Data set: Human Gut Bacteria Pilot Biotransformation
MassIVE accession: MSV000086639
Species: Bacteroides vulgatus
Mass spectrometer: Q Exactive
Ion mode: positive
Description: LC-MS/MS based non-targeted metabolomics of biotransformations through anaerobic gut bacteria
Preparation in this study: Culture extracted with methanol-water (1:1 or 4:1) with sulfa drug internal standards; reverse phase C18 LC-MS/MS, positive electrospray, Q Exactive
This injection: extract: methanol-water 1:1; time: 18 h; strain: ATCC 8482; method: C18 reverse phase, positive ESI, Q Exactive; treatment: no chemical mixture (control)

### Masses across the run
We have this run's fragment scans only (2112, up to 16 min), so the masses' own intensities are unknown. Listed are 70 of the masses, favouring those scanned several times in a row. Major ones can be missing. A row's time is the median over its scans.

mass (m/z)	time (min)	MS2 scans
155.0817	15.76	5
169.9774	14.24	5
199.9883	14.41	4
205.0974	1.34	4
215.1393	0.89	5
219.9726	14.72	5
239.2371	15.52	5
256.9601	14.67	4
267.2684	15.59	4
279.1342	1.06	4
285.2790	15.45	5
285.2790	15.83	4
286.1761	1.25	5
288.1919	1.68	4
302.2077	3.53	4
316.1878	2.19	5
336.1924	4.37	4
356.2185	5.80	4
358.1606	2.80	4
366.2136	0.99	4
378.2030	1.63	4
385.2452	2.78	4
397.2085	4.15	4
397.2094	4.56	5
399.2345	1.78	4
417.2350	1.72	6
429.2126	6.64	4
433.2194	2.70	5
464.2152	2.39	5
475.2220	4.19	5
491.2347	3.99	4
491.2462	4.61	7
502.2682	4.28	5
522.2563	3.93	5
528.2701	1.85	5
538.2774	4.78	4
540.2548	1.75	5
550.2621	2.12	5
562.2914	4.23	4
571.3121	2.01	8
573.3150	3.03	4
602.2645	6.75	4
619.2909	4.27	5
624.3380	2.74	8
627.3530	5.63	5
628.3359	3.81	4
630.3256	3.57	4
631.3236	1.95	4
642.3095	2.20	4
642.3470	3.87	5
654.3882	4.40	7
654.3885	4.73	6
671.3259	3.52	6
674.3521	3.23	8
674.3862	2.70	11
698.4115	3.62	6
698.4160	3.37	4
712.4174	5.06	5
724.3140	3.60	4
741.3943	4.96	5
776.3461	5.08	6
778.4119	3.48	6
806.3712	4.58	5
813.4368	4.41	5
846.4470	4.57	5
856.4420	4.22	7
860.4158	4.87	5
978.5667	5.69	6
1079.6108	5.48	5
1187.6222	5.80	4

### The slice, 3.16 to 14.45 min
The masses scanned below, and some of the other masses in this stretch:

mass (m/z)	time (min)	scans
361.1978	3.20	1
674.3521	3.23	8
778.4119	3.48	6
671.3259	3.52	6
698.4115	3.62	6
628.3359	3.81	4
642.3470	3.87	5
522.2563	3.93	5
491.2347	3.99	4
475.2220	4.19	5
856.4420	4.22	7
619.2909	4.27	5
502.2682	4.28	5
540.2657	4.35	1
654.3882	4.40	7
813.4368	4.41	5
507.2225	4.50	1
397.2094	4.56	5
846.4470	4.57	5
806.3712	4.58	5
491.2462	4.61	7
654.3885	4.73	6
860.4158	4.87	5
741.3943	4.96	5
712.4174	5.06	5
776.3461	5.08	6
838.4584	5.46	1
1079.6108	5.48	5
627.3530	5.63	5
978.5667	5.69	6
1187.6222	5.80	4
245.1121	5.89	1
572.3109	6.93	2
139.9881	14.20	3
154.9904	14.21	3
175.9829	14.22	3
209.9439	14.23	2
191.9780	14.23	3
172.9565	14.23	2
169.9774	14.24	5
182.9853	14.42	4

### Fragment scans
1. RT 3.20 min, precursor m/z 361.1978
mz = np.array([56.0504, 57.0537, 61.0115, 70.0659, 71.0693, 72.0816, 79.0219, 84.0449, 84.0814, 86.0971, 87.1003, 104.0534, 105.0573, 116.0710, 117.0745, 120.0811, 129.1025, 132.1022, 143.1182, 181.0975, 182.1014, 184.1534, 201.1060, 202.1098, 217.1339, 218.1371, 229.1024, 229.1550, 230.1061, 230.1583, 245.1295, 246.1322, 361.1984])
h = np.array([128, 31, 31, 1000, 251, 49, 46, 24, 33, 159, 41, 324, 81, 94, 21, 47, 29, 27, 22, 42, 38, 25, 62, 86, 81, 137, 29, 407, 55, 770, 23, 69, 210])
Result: Best ion formula, uncertain: C16H30N3O4S+. The selected precursor is its M+1 isotope peak.

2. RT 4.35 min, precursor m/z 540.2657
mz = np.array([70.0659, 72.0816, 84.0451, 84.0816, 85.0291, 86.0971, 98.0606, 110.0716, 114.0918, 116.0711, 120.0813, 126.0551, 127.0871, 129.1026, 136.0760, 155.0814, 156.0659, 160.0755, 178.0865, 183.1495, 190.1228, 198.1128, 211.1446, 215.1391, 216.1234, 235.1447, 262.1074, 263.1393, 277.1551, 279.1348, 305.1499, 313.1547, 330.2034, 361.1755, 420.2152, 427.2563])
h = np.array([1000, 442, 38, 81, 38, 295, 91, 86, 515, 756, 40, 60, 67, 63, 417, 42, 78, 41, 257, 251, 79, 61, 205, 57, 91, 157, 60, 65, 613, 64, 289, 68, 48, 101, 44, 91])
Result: Small ions: 156.0659 C7H10NO3+, 136.0760 C8H10NO+, 129.1026 C6H13N2O+, 127.0871 C6H11N2O+, 126.0551 C6H8NO2+, 116.0711 C5H10NO2+, 114.0918 C6H12NO+, 110.0716 C5H8N3+, 98.0606 C5H8NO+, 86.0971 C5H12N+, 84.0816 C5H10N+, 72.0816 C4H10N+, 70.0659 C4H8N+. No confident formula. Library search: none.

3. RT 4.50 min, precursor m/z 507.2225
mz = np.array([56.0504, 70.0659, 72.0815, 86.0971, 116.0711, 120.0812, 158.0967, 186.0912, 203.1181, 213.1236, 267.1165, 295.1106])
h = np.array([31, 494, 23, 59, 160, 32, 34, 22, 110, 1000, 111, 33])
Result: Best ion formula, uncertain: C25H32N4NaO6+. This ion alone may not settle the call.
Peak assignments: 70.0659: C4H8N+; 86.0971: C5H12N+; 116.0711: C5H10NO2+; 203.1181: C12H15N2O+; 213.1236: C10H17N2O3+; 267.1165: C21H15+

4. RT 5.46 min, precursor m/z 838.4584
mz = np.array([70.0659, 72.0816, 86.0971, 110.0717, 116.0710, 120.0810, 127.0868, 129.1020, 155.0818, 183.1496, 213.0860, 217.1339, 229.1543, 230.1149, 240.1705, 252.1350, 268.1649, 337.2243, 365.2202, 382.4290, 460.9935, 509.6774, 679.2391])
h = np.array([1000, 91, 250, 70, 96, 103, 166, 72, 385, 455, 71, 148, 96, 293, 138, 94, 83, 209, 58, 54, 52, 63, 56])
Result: Small ions: 155.0818 C7H11N2O2+, 127.0868 C6H11N2O+, 120.0810 C8H10N+, 116.0710 C5H10NO2+, 110.0717 C5H8N3+, 86.0971 C5H12N+, 72.0816 C4H10N+, 70.0659 C4H8N+. No confident formula. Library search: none.

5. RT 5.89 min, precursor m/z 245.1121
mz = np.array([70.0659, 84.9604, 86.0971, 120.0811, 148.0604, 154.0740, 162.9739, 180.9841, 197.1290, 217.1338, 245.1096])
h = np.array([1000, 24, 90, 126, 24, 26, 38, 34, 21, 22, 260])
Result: Tentatively Prolylglutamic acid, O=C(O)CCC(NC(=O)C1CCCN1)C(=O)O or a related isomer (C10H16N2O5, [M+H]+).
Peak assignments: 70.0659: C4H8N+; 86.0971: C5H12N+; 120.0811: C8H10N+

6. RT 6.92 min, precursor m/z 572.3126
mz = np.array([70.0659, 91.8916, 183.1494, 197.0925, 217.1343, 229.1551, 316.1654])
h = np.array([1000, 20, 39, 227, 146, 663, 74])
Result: Small ions: 70.0659 C4H8N+. Candidate ion formulas, none certain: C34H42N3O5+, score 0.27. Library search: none.

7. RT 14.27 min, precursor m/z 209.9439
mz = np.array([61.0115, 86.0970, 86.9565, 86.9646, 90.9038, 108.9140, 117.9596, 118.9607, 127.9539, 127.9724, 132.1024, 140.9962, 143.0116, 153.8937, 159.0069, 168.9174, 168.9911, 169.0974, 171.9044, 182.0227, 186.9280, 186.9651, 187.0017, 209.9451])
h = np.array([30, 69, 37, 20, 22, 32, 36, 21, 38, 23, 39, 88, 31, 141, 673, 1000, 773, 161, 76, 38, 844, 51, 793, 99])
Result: Reads as inorganic or metal-containing ion. This scan alone may not settle the call.

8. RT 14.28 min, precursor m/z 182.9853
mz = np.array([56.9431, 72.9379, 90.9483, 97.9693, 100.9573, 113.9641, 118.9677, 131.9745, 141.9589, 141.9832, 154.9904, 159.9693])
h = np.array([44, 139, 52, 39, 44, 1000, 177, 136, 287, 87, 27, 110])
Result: Reads as inorganic or metal-containing ion.

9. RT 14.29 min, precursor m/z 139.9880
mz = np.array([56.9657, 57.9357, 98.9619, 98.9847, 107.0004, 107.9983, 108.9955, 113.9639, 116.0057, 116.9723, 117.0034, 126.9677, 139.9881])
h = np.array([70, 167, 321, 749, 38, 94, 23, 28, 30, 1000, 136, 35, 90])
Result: Reads as inorganic or metal-containing ion.

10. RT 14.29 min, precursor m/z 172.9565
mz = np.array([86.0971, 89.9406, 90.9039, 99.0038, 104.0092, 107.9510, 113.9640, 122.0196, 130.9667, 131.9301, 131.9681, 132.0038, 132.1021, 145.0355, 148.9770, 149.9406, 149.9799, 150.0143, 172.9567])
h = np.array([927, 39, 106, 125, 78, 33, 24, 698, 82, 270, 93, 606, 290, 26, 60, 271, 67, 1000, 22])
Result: Reads as inorganic or metal-containing ion. This scan alone may not settle the call.

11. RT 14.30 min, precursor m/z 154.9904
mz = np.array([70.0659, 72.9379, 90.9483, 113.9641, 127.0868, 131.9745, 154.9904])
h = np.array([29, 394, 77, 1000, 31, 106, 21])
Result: Reads as inorganic or metal-containing ion.

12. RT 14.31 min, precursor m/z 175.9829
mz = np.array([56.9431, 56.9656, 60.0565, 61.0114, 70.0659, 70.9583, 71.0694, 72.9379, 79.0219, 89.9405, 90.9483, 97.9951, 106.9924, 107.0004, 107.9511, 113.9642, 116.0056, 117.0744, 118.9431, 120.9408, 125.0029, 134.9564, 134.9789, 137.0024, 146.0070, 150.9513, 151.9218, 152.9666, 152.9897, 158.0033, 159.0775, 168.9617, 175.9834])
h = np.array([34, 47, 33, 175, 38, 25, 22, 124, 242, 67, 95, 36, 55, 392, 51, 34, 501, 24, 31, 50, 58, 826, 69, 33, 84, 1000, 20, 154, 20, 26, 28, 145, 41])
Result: Reads as inorganic or metal-containing ion. This scan alone may not settle the call.

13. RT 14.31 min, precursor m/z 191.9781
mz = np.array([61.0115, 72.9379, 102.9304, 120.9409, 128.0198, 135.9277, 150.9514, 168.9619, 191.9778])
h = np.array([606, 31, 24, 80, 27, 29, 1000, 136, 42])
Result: Reads as inorganic or metal-containing ion.

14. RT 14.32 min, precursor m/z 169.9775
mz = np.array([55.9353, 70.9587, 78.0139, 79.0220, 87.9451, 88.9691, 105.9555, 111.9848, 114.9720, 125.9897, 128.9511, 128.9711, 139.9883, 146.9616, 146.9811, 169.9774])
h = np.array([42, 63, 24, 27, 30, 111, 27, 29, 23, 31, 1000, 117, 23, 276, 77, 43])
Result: Reads as inorganic or metal-containing ion.

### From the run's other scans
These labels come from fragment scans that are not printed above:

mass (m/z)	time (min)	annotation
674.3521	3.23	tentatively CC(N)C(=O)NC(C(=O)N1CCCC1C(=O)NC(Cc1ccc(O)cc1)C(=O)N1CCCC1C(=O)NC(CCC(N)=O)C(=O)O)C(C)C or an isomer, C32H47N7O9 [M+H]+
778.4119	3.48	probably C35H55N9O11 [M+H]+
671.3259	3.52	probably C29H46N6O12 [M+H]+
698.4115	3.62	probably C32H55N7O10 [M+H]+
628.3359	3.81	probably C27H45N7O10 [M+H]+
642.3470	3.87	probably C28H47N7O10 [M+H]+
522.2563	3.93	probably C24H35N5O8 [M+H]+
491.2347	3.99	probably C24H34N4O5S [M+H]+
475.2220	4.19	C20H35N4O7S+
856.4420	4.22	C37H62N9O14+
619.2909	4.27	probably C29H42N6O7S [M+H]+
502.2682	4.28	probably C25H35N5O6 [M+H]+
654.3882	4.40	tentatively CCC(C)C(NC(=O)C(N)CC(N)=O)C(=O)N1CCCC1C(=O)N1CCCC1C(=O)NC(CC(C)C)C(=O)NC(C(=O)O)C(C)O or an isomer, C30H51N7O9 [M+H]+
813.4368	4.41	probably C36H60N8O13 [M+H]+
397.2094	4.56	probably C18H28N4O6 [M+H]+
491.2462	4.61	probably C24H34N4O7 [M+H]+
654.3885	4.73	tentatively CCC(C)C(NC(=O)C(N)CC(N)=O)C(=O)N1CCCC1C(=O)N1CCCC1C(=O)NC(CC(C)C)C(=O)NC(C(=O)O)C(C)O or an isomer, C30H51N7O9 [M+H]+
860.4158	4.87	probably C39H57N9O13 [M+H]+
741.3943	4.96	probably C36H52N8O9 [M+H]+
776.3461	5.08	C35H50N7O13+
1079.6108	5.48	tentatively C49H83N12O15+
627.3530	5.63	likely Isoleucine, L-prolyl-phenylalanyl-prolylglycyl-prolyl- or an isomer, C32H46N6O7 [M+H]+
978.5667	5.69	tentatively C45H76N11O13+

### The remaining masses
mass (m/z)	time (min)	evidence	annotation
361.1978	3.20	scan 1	perhaps an isotope peak of C16H30N3O4S+
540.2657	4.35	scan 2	unknown
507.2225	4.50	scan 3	tentatively C25H32N4NaO6+
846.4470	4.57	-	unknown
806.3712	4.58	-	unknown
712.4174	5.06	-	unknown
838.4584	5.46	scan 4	unknown
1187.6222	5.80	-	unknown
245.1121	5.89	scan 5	tentatively Prolylglutamic acid or an isomer, C10H16N2O5 [M+H]+
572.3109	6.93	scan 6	unknown
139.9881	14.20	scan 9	probably an inorganic or metal-containing ion
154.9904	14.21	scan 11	probably an inorganic or metal-containing ion
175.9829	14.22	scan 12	probably an inorganic or metal-containing ion
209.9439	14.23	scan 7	probably an inorganic or metal-containing ion
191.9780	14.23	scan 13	probably an inorganic or metal-containing ion
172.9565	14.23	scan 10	probably an inorganic or metal-containing ion
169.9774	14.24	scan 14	probably an inorganic or metal-containing ion
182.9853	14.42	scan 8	probably an inorganic or metal-containing ion